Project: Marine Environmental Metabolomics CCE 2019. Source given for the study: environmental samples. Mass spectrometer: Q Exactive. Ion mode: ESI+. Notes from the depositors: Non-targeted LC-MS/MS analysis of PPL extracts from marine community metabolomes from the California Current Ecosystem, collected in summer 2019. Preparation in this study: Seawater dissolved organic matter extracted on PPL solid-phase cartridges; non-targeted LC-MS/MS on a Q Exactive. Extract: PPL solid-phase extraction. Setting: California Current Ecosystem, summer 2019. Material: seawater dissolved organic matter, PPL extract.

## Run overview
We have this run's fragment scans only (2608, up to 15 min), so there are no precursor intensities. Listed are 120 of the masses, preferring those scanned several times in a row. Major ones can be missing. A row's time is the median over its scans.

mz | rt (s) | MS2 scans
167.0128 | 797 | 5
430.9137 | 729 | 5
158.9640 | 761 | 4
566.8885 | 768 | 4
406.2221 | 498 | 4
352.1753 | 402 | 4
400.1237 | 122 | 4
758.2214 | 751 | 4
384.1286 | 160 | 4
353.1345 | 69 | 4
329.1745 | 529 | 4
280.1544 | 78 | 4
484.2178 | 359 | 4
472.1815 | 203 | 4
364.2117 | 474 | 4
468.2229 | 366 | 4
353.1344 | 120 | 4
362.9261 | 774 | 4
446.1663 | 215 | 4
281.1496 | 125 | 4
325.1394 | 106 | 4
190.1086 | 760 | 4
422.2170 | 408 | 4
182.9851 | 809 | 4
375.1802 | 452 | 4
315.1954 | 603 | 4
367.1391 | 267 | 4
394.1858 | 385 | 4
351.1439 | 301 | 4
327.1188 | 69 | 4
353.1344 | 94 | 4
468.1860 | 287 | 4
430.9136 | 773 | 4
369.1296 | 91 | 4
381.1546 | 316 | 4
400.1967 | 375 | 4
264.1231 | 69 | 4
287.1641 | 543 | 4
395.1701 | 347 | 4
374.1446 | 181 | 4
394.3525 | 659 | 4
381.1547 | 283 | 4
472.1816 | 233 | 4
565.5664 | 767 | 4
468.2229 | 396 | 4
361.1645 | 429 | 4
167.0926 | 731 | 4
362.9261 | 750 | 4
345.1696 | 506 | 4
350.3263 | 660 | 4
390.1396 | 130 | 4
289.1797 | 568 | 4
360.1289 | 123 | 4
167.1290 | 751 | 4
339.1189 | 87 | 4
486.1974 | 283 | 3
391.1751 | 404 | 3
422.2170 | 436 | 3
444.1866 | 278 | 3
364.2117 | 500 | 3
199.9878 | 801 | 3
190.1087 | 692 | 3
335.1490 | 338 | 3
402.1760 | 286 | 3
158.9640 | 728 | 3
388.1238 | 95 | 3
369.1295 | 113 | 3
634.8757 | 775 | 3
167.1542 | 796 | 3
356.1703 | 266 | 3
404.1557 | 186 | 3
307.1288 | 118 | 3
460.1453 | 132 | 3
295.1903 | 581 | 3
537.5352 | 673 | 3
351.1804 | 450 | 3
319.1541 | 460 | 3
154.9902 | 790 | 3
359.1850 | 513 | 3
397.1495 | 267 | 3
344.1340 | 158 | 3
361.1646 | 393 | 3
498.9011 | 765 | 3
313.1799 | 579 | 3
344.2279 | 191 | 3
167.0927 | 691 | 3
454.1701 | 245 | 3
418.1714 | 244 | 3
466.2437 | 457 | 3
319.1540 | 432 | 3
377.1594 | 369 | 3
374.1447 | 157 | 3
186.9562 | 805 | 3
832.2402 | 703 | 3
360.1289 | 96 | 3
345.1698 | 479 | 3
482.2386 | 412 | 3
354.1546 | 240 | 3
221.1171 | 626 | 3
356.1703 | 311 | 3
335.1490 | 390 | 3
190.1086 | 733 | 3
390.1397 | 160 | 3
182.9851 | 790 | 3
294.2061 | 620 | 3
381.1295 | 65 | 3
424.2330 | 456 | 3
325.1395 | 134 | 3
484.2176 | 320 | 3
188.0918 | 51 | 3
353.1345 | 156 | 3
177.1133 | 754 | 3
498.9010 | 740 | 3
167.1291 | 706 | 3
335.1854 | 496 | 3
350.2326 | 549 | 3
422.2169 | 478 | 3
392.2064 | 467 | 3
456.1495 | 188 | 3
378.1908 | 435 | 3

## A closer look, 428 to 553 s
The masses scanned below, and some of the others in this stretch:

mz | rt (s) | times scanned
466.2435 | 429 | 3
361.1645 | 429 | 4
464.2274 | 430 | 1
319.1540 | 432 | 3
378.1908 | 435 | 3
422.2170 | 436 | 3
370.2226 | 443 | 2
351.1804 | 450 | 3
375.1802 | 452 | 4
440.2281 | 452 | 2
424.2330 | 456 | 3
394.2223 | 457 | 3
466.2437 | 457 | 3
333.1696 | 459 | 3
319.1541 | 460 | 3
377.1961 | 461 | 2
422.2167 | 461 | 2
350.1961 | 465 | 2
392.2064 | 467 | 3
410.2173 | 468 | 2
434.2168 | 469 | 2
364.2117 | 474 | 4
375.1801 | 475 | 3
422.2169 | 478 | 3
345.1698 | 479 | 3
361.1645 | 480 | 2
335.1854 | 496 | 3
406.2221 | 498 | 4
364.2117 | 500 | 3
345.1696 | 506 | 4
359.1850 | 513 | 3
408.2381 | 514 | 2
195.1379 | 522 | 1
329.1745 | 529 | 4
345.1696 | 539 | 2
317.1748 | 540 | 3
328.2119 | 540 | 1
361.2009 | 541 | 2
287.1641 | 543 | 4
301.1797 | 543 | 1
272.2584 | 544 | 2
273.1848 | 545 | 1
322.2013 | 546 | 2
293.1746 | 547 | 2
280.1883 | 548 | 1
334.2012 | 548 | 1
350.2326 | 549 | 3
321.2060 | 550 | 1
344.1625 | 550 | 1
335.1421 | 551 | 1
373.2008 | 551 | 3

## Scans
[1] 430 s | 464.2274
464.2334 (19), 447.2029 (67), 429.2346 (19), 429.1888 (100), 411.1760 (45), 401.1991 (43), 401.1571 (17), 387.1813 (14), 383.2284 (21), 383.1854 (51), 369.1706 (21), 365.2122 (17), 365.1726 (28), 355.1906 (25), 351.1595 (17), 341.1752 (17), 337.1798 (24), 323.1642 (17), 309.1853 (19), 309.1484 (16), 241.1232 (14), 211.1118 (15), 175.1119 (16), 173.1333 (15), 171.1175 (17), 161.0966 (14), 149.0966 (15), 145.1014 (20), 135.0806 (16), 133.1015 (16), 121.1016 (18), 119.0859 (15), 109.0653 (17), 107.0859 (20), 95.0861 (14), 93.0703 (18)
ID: Ion C24H34NO8+, likely [M+NH4]+ of C24H30O8; structure open. Confidence 0.76.
Fragment ions:
93.0703 = C7H9+
95.0861 = C7H11+
107.0859 = C8H11+
109.0653 = C7H9O+
119.0859 = C9H11+
121.1016 = C9H13+
133.1015 = C10H13+
135.0806 = C9H11O+
145.1014 = C11H13+
149.0966 = C10H13O+
161.0966 = C11H13O+
171.1175 = C13H15+
173.1333 = C13H17+
175.1119 = C12H15O+
211.1118 = C15H15O+
241.1232 = C16H17O2+
309.1853 = C21H25O2+
323.1642 = C21H23O3+
337.1798 = C22H25O3+
341.1752 = C21H25O4+
351.1595 = C22H23O4+
355.1906 = C22H27O4+
369.1706 = C22H25O5+
383.1854 = C23H27O5+
387.1813 = C22H27O6+ (C2H7NO2 lost)
447.2029 = C24H31O8+ (NH3 lost)
464.2334 = precursor

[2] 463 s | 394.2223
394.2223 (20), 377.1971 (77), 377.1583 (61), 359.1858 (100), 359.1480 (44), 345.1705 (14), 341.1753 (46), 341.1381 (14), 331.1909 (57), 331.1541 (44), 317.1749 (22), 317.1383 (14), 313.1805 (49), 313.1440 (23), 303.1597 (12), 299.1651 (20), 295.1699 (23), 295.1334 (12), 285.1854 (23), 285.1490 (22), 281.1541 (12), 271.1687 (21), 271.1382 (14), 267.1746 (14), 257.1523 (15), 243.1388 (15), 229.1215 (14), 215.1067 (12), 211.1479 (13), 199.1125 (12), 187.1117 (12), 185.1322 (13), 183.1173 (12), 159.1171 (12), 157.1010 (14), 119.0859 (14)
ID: Ion C21H32NO6+, likely [M+NH4]+ of C21H28O6; structure open. Confidence 0.97.
Fragment ions:
119.0859 = C9H11+
159.1171 = C12H15+
183.1173 = C14H15+
185.1322 = C14H17+
187.1117 = C13H15O+
199.1125 = C14H15O+
211.1479 = C16H19+
215.1067 = C14H15O2+
243.1388 = C16H19O2+
267.1746 = C19H23O+
281.1541 = C19H21O2+
285.1490 = C18H21O3+
285.1854 = C19H25O2+
295.1334 = C19H19O3+
295.1699 = C20H23O2+
299.1651 = C19H23O3+
303.1597 = C18H23O4+ (C3H9NO2 lost)
313.1440 = C19H21O4+
313.1805 = C20H25O3+
317.1383 = C18H21O5+
317.1749 = C19H25O4+ (C2H7NO2 lost)
331.1541 = C19H23O5+
331.1909 = C20H27O4+ (CH5NO2 lost)
341.1753 = C21H25O4+ (2 H2O + NH3 lost)
345.1705 = C20H25O5+
359.1858 = C21H27O5+ (H2O + NH3 lost)
377.1971 = C21H29O6+ (NH3 lost)
394.2223 = precursor

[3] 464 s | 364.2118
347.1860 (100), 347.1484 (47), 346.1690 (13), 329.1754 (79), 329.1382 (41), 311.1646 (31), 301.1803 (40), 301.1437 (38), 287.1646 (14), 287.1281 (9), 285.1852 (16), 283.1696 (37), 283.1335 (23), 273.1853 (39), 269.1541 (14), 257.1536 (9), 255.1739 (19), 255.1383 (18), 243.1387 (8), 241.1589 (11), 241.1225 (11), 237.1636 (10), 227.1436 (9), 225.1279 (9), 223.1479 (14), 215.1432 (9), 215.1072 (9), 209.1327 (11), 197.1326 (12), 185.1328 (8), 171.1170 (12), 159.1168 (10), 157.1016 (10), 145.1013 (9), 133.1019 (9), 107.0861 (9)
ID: Ion C20H30NO5+, likely [M+NH4]+ of C20H26O5; structure open. Confidence 0.98.
Fragment ions:
107.0861 = C8H11+
133.1019 = C10H13+
145.1013 = C11H13+
159.1168 = C12H15+
171.1170 = C13H15+
185.1328 = C14H17+
197.1326 = C15H17+
215.1072 = C14H15O2+
215.1432 = C15H19O+
223.1479 = C17H19+
227.1436 = C16H19O+
237.1636 = C18H21+
241.1589 = C17H21O+
243.1387 = C16H19O2+
255.1383 = C17H19O2+
257.1536 = C17H21O2+
269.1541 = C18H21O2+
273.1853 = C18H25O2+ (C2H5NO3 lost)
283.1335 = C18H19O3+
283.1696 = C19H23O2+
285.1852 = C19H25O2+ (CH5NO3 lost)
287.1281 = C17H19O4+
287.1646 = C18H23O3+ (C2H7NO2 lost)
301.1437 = C18H21O4+
301.1803 = C19H25O3+ (CH5NO2 lost)
311.1646 = C20H23O3+ (2 H2O + NH3 lost)
329.1754 = C20H25O4+ (H2O + NH3 lost)
347.1860 = C20H27O5+ (NH3 lost)

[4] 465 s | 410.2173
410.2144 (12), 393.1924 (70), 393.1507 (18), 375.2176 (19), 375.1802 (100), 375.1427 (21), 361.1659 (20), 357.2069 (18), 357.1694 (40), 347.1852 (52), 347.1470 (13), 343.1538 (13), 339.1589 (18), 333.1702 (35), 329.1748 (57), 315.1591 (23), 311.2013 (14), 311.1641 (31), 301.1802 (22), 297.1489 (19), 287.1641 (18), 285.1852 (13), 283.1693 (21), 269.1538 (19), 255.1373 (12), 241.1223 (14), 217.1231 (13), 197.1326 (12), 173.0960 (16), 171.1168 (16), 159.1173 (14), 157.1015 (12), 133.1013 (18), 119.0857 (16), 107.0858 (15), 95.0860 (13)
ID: Ion C21H32NO7+, likely [M+NH4]+ of C21H28O7; structure open. Confidence 0.98.
Fragment ions:
95.0860 = C7H11+
107.0858 = C8H11+
119.0857 = C9H11+
133.1013 = C10H13+
159.1173 = C12H15+
171.1168 = C13H15+
197.1326 = C15H17+
217.1231 = C14H17O2+
269.1538 = C18H21O2+
283.1693 = C19H23O2+
285.1852 = C19H25O2+
287.1641 = C18H23O3+
297.1489 = C19H21O3+
301.1802 = C19H25O3+
311.1641 = C20H23O3+
315.1591 = C19H23O4+
329.1748 = C20H25O4+
333.1702 = C19H25O5+ (C2H7NO2 lost)
347.1852 = C20H27O5+ (CH5NO2 lost)
361.1659 = C20H25O6+
375.1802 = C21H27O6+ (H2O + NH3 lost)
393.1924 = C21H29O7+ (NH3 lost)
410.2144 = precursor

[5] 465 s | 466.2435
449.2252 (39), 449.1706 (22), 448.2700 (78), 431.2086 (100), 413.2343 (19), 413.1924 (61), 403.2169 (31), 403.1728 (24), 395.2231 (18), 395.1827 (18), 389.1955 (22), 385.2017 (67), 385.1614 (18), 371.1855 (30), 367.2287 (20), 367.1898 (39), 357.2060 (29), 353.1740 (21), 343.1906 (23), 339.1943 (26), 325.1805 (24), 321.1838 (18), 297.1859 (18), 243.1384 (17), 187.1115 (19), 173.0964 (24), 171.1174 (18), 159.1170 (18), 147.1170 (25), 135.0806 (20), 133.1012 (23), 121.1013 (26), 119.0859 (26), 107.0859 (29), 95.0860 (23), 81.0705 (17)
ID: Ion C24H36NO8+, likely [M+NH4]+ of C24H32O8; structure open. Confidence 0.93.
Fragment ions:
81.0705 = C6H9+
95.0860 = C7H11+
107.0859 = C8H11+
119.0859 = C9H11+
121.1013 = C9H13+
133.1012 = C10H13+
135.0806 = C9H11O+
147.1170 = C11H15+
159.1170 = C12H15+
171.1174 = C13H15+
187.1115 = C13H15O+
243.1384 = C16H19O2+
297.1859 = C20H25O2+
325.1805 = C21H25O3+
343.1906 = C21H27O4+
357.2060 = C22H29O4+
371.1855 = C22H27O5+
385.2017 = C23H29O5+
431.2086 = C24H31O7+ (H2O + NH3 lost)

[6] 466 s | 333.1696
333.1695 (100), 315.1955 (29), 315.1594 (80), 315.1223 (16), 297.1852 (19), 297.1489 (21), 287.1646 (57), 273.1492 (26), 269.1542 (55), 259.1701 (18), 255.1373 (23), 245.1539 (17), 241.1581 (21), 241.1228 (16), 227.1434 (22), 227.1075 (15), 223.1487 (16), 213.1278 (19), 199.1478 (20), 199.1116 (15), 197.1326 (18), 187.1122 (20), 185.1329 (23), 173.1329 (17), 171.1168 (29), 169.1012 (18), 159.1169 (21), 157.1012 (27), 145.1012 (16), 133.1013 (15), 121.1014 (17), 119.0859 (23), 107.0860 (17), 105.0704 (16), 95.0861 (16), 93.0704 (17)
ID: Ion formula C19H25O5+; adduct and structure open. Confidence 1.00.
Fragment ions:
93.0704 = C7H9+
95.0861 = C7H11+
105.0704 = C8H9+
107.0860 = C8H11+
119.0859 = C9H11+
121.1014 = C9H13+
133.1013 = C10H13+
145.1012 = C11H13+
159.1169 = C12H15+
169.1012 = C13H13+
171.1168 = C13H15+
173.1329 = C13H17+
185.1329 = C14H17+
187.1122 = C13H15O+
197.1326 = C15H17+
199.1116 = C14H15O+
213.1278 = C15H17O+
223.1487 = C17H19+
227.1075 = C15H15O2+
227.1434 = C16H19O+
241.1228 = C16H17O2+ (C3H8O3 lost)
245.1539 = C16H21O2+ (C3H4O3 lost)
259.1701 = C17H23O2+ (C2H2O3 lost)
269.1542 = C18H21O2+ (CH2O2 + H2O lost)
273.1492 = C17H21O3+ (C2H4O2 lost)
287.1646 = C18H23O3+ (CH2O2 lost)
297.1489 = C19H21O3+ (2 H2O lost)
315.1594 = C19H23O4+ (H2O lost)
333.1695 = precursor

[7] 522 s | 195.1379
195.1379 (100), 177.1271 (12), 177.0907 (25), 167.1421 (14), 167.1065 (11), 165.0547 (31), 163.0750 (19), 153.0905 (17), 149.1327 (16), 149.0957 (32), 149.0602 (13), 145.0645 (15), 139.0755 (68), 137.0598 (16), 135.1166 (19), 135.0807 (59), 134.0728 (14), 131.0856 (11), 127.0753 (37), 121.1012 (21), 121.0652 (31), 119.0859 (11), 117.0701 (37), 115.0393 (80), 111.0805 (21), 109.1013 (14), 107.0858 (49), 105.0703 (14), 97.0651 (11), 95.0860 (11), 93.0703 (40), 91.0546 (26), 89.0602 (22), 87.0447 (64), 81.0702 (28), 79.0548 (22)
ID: Ion formula C12H19O2+; adduct and structure open. Confidence 1.00.
Fragment ions:
79.0548 = C6H7+
81.0702 = C6H9+
87.0447 = C4H7O2+
91.0546 = C7H7+
93.0703 = C7H9+
95.0860 = C7H11+
97.0651 = C6H9O+ (C6H10O lost)
105.0703 = C8H9+ (C4H10O2 lost)
107.0858 = C8H11+ (C4H8O2 lost)
109.1013 = C8H13+ (C4H6O2 lost)
111.0805 = C7H11O+ (C5H8O lost)
117.0701 = C9H9+
119.0859 = C9H11+ (C3H8O2 lost)
121.0652 = C8H9O+ (C4H10O lost)
121.1012 = C9H13+ (C3H6O2 lost)
127.0753 = C7H11O2+ (C5H8 lost)
131.0856 = C10H11+
134.0728 = C9H10O+•
135.0807 = C9H11O+ (C3H8O lost)
135.1166 = C10H15+ (C2H4O2 lost)
137.0598 = C8H9O2+ (C4H10 lost)
139.0755 = C8H11O2+ (C4H8 lost)
149.0957 = C10H13O+ (C2H6O lost)
149.1327 = C11H17+ (CH2O2 lost)
153.0905 = C9H13O2+ (C3H6 lost)
167.1065 = C10H15O2+ (C2H4 lost)
177.1271 = C12H17O+ (H2O lost)
195.1379 = precursor

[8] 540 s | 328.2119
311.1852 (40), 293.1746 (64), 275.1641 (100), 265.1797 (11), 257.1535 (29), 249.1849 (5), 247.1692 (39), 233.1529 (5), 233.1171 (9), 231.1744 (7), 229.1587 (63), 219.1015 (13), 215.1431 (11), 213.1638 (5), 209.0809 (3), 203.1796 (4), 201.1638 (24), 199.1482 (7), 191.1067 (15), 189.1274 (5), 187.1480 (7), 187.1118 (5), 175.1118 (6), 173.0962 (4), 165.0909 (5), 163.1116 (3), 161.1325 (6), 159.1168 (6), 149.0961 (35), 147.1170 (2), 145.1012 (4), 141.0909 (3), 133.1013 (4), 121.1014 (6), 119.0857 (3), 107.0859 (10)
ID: Ion C17H30NO5+, likely [M+NH4]+ of C17H26O5; structure open.

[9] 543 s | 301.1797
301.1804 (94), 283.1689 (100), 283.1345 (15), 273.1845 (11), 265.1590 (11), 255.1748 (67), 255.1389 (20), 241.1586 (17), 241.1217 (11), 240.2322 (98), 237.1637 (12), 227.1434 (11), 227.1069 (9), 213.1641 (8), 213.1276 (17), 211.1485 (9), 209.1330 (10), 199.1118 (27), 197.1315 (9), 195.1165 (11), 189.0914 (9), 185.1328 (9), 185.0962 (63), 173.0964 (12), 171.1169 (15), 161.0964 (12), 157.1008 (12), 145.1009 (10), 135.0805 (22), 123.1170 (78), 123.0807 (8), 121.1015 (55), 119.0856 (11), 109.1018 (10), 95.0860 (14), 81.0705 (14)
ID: Ion formula C19H25O3+; adduct and structure open. Confidence 1.00.
Fragment ions:
81.0705 = C6H9+
95.0860 = C7H11+
109.1018 = C8H13+
119.0856 = C9H11+
121.1015 = C9H13+
123.0807 = C8H11O+
123.1170 = C9H15+
135.0805 = C9H11O+
145.1009 = C11H13+
161.0964 = C11H13O+
171.1169 = C13H15+
185.0962 = C13H13O+
185.1328 = C14H17+
189.0914 = C12H13O2+
195.1165 = C15H15+
199.1118 = C14H15O+
209.1330 = C16H17+ (C3H8O3 lost)
211.1485 = C16H19+ (C3H6O3 lost)
213.1276 = C15H17O+ (C4H8O2 lost)
213.1641 = C16H21+ (C3H4O3 lost)
227.1069 = C15H15O2+ (C4H10O lost)
227.1434 = C16H19O+ (C3H6O2 lost)
237.1637 = C18H21+ (CH2O2 + H2O lost)
241.1586 = C17H21O+ (C2H4O2 lost)
255.1389 = C17H19O2+ (C2H6O lost)
255.1748 = C18H23O+ (CH2O2 lost)
265.1590 = C19H21O+ (2 H2O lost)
301.1804 = precursor

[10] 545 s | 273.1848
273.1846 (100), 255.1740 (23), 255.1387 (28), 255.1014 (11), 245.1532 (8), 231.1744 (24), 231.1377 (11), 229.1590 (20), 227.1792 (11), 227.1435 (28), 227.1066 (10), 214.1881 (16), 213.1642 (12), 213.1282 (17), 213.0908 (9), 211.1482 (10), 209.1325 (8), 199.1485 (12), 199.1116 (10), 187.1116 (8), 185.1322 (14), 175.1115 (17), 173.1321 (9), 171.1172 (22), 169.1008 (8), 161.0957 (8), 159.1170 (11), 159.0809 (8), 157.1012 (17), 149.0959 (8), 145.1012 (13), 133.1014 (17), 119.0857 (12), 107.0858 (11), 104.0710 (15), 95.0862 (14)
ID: Ion formula C18H25O2+; adduct and structure open. Confidence 1.00.
Fragment ions:
95.0862 = C7H11+
107.0858 = C8H11+
119.0857 = C9H11+
133.1014 = C10H13+
145.1012 = C11H13+
149.0959 = C10H13O+
159.0809 = C11H11O+
159.1170 = C12H15+
161.0957 = C11H13O+
169.1008 = C13H13+
171.1172 = C13H15+
173.1321 = C13H17+
175.1115 = C12H15O+ (C6H10O lost)
185.1322 = C14H17+ (C4H8O2 lost)
187.1116 = C13H15O+ (C5H10O lost)
199.1116 = C14H15O+ (C4H10O lost)
199.1485 = C15H19+ (C3H6O2 lost)
209.1325 = C16H17+
211.1482 = C16H19+ (C2H6O2 lost)
213.1282 = C15H17O+ (C3H8O lost)
213.1642 = C16H21+ (C2H4O2 lost)
227.1435 = C16H19O+ (C2H6O lost)
227.1792 = C17H23+ (CH2O2 lost)
229.1590 = C16H21O+ (C2H4O lost)
231.1744 = C16H23O+ (C2H2O lost)
273.1846 = precursor

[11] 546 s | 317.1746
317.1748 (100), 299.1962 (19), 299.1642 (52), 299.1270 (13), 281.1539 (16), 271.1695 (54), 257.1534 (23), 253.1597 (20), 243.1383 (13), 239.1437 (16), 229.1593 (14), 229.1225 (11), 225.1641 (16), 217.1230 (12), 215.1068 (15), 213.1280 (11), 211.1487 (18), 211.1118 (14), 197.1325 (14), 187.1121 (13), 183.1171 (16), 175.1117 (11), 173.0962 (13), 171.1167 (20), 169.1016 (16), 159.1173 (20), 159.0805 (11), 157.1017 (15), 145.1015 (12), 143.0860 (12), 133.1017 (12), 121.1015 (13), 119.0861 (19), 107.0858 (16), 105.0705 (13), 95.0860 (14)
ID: Ion C19H25O4+, likely [M+H]+ of C19H24O4; structure open. Confidence 0.75.
Fragment ions:
95.0860 = C7H11+
105.0705 = C8H9+
107.0858 = C8H11+
119.0861 = C9H11+
121.1015 = C9H13+
133.1017 = C10H13+
143.0860 = C11H11+
145.1015 = C11H13+
159.0805 = C11H11O+
159.1173 = C12H15+
169.1016 = C13H13+
171.1167 = C13H15+
175.1117 = C12H15O+
183.1171 = C14H15+
187.1121 = C13H15O+
197.1325 = C15H17+
211.1118 = C15H15O+
211.1487 = C16H19+
213.1280 = C15H17O+
215.1068 = C14H15O2+
217.1230 = C14H17O2+
225.1641 = C17H21+ (C2H4O4 lost)
229.1225 = C15H17O2+ (C4H8O2 lost)
229.1593 = C16H21O+ (C3H4O3 lost)
239.1437 = C17H19O+ (C2H6O3 lost)
243.1383 = C16H19O2+ (C3H6O2 lost)
253.1597 = C18H21O+ (CH2O2 + H2O lost)
271.1695 = C18H23O2+ (CH2O2 lost)
281.1539 = C19H21O2+ (2 H2O lost)
299.1642 = C19H23O3+ (H2O lost)
317.1748 = precursor

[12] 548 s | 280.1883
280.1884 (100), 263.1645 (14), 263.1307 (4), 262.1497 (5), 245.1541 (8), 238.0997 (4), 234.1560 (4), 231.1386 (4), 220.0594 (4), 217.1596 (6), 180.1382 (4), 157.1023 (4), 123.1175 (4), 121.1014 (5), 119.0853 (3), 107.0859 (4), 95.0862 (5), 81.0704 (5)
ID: Ion formula C14H27NNaO3+; adduct and structure open. This ion alone may not settle the call.

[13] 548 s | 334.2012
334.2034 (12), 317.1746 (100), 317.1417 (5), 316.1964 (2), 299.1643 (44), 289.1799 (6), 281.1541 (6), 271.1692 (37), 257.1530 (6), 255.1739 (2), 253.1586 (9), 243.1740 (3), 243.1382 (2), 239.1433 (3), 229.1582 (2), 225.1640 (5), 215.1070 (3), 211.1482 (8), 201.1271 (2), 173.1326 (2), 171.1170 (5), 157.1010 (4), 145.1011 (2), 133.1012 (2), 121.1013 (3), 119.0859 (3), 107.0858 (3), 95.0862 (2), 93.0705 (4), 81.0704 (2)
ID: Ion C19H28NO4+, likely [M+NH4]+ of C19H24O4; structure open.

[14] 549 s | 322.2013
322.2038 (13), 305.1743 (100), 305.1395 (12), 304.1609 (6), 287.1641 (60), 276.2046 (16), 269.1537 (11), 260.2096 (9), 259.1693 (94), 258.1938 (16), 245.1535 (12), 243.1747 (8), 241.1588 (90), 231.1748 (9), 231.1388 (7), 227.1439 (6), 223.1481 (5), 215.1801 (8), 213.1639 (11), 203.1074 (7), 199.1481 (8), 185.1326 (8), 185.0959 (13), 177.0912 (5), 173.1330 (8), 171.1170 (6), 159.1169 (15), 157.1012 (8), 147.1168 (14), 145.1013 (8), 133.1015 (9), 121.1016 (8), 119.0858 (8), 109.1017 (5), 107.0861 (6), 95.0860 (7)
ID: Ion C18H28NO4+, likely [M+NH4]+ of C18H24O4; structure open. Confidence 0.99.
Candidates for C18H24O4 [M+NH4]+, with the chance of each:
C=C1CCC(C2CC(=O)OC2=O)C(=O)CCC2C1CC2(C)C 12%
CC(C)=C1C(=O)OC2CCC3C(=C(C)C)C(=O)OC3CCC12 4%
other 84%
Fragment ions:
95.0860 = C7H11+
107.0861 = C8H11+
109.1017 = C8H13+
119.0858 = C9H11+
121.1016 = C9H13+
133.1015 = C10H13+
145.1013 = C11H13+
147.1168 = C11H15+
159.1169 = C12H15+
171.1170 = C13H15+
173.1330 = C13H17+
177.0912 = C11H13O2+
185.1326 = C14H17+
199.1481 = C15H19+
203.1074 = C13H15O2+
213.1639 = C16H21+
215.1801 = C16H23+
223.1481 = C17H19+
227.1439 = C16H19O+
231.1388 = C15H19O2+ (C3H9NO2 lost)
231.1748 = C16H23O+ (C2H5NO3 lost)
241.1588 = C17H21O+
243.1747 = C17H23O+ (CH5NO3 lost)
245.1535 = C16H21O2+ (C2H7NO2 lost)
259.1693 = C17H23O2+ (CH5NO2 lost)
269.1537 = C18H21O2+ (2 H2O + NH3 lost)
287.1641 = C18H23O3+ (H2O + NH3 lost)
322.2038 = precursor

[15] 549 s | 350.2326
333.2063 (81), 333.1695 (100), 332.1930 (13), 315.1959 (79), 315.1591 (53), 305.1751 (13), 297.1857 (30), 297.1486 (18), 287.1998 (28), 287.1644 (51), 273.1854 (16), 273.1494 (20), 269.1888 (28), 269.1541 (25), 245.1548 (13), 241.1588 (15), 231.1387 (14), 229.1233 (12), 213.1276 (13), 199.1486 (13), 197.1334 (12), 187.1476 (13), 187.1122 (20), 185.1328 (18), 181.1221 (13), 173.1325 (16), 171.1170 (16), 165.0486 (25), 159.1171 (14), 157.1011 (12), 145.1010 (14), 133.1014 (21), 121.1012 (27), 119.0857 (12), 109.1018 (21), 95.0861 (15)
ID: Ion C20H32NO4+, likely [M+NH4]+ of C20H28O4; structure open. Confidence 0.95.
Fragment ions:
95.0861 = C7H11+
109.1018 = C8H13+
119.0857 = C9H11+
121.1012 = C9H13+
133.1014 = C10H13+
145.1010 = C11H13+
159.1171 = C12H15+
171.1170 = C13H15+
173.1325 = C13H17+
181.1221 = C11H17O2+
185.1328 = C14H17+
187.1122 = C13H15O+
199.1486 = C15H19+
231.1387 = C15H19O2+
241.1588 = C17H21O+
245.1548 = C16H21O2+
269.1541 = C18H21O2+
273.1494 = C17H21O3+
273.1854 = C18H25O2+ (C2H7NO2 lost)
287.1644 = C18H23O3+
297.1857 = C20H25O2+ (2 H2O + NH3 lost)
305.1751 = C18H25O4+ (C2H7N lost)
315.1959 = C20H27O3+ (H2O + NH3 lost)
333.2063 = C20H29O4+ (NH3 lost)

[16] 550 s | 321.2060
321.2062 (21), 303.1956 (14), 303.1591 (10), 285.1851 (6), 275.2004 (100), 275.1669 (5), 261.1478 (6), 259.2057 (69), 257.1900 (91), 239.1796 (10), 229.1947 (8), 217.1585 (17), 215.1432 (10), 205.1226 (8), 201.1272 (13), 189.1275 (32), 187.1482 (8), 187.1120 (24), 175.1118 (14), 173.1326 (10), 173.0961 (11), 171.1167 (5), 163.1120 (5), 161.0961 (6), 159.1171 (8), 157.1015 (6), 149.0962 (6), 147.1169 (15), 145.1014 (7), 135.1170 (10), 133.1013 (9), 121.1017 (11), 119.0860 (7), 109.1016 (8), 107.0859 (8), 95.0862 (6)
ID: Ion C19H29O4+, likely [M+H]+ of C19H28O4; structure open. Confidence 0.88.
Fragment ions:
95.0862 = C7H11+
107.0859 = C8H11+
109.1016 = C8H13+
119.0860 = C9H11+
121.1017 = C9H13+
133.1013 = C10H13+
135.1170 = C10H15+
145.1014 = C11H13+
147.1169 = C11H15+
149.0962 = C10H13O+
159.1171 = C12H15+
161.0961 = C11H13O+
163.1120 = C11H15O+
171.1167 = C13H15+
173.1326 = C13H17+
175.1118 = C12H15O+
187.1120 = C13H15O+
187.1482 = C14H19+
189.1275 = C13H17O+
201.1272 = C14H17O+
205.1226 = C13H17O2+
215.1432 = C15H19O+
217.1585 = C15H21O+
239.1796 = C18H23+
257.1900 = C18H25O+ (CH2O2 + H2O lost)
259.2057 = C18H27O+ (CH2O3 lost)
285.1851 = C19H25O2+ (2 H2O lost)
303.1956 = C19H27O3+ (H2O lost)
321.2062 = precursor

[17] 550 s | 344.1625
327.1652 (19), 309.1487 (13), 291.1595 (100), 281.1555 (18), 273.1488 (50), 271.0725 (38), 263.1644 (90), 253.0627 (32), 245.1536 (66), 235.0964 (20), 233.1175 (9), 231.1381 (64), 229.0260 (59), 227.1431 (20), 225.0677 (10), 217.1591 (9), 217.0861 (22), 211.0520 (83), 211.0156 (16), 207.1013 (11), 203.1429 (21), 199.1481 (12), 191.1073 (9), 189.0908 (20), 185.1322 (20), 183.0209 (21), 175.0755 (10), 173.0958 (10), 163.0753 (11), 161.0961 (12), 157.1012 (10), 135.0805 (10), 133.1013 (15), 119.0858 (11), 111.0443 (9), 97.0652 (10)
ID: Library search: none. No confident formula. Low-mass fragments fit 161.0961 C11H13O+, 135.0805 C9H11O+, 133.1013 C10H13+, 119.0858 C9H11+, 111.0443 C6H7O2+, 97.0652 C6H9O+.

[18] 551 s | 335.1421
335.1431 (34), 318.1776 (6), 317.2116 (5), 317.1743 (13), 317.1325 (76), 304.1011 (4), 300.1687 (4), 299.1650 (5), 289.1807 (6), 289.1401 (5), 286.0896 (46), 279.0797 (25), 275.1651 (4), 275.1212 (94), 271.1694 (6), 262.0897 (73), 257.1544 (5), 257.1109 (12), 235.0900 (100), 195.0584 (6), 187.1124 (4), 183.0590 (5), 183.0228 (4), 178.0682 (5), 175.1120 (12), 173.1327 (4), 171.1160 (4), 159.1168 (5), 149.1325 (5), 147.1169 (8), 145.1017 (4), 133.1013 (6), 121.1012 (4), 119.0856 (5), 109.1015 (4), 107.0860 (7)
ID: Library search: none. No confident formula. Mass differences fit H2O to 317.1325, C4H8 to 279.0797, C2H4O2 to 275.1212. Low-mass fragments fit 149.1325 C11H17+, 147.1169 C11H15+, 133.1013 C10H13+, 119.0856 C9H11+, 107.0860 C8H11+.

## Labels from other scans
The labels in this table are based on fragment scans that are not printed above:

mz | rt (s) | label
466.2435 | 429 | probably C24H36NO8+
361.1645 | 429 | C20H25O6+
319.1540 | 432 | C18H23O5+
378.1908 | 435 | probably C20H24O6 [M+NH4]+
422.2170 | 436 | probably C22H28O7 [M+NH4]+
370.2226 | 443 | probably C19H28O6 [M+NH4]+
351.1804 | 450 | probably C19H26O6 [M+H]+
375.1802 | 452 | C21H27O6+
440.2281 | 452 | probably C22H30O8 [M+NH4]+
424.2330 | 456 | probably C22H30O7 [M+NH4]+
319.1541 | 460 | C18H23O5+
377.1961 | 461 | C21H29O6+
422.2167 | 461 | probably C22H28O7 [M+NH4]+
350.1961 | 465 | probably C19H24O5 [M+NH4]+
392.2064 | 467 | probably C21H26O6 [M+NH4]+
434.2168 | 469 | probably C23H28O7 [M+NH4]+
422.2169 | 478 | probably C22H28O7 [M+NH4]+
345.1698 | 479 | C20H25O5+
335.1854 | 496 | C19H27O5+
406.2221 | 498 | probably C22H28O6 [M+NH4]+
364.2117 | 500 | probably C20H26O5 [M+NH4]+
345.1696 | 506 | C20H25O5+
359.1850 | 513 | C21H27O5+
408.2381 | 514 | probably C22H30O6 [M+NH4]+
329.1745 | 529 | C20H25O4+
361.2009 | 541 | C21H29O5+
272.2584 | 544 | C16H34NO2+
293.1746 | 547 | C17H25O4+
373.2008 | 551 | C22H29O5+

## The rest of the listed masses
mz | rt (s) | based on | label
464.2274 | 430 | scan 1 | probably C24H30O8 [M+NH4]+
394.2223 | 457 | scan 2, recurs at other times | probably C21H28O6 [M+NH4]+ (perhaps background, or a peak's tail)
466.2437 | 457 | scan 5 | probably C24H32O8 [M+NH4]+
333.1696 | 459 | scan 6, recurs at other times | C19H25O5+ (perhaps background, or a peak's tail)
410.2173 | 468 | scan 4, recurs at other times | probably C21H28O7 [M+NH4]+ (perhaps background, or a peak's tail)
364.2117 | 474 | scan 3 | probably C20H26O5 [M+NH4]+
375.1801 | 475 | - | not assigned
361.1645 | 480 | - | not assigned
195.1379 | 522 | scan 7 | C12H19O2+
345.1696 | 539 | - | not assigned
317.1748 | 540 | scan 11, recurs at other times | probably C19H24O4 [M+H]+ (perhaps background, or a peak's tail)
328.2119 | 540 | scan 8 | probably C17H26O5 [M+NH4]+
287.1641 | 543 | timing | probably [M+H-H2O]+ of the molecule that gives 322.2013 (C18H24O4)
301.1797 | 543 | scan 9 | C19H25O3+
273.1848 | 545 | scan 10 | C18H25O2+
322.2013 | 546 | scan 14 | probably C18H24O4 [M+NH4]+
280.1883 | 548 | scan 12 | probably C14H27NNaO3+
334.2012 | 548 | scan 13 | probably C19H24O4 [M+NH4]+
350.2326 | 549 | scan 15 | probably C20H28O4 [M+NH4]+
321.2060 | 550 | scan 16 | probably C19H28O4 [M+H]+
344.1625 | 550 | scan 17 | not assigned
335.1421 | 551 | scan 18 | not assigned

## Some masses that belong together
- At 546 s, 2 masses probably come from one molecule, C18H24O4: 322.2013 [M+NH4]+ and 287.1641 [M+H-H2O]+.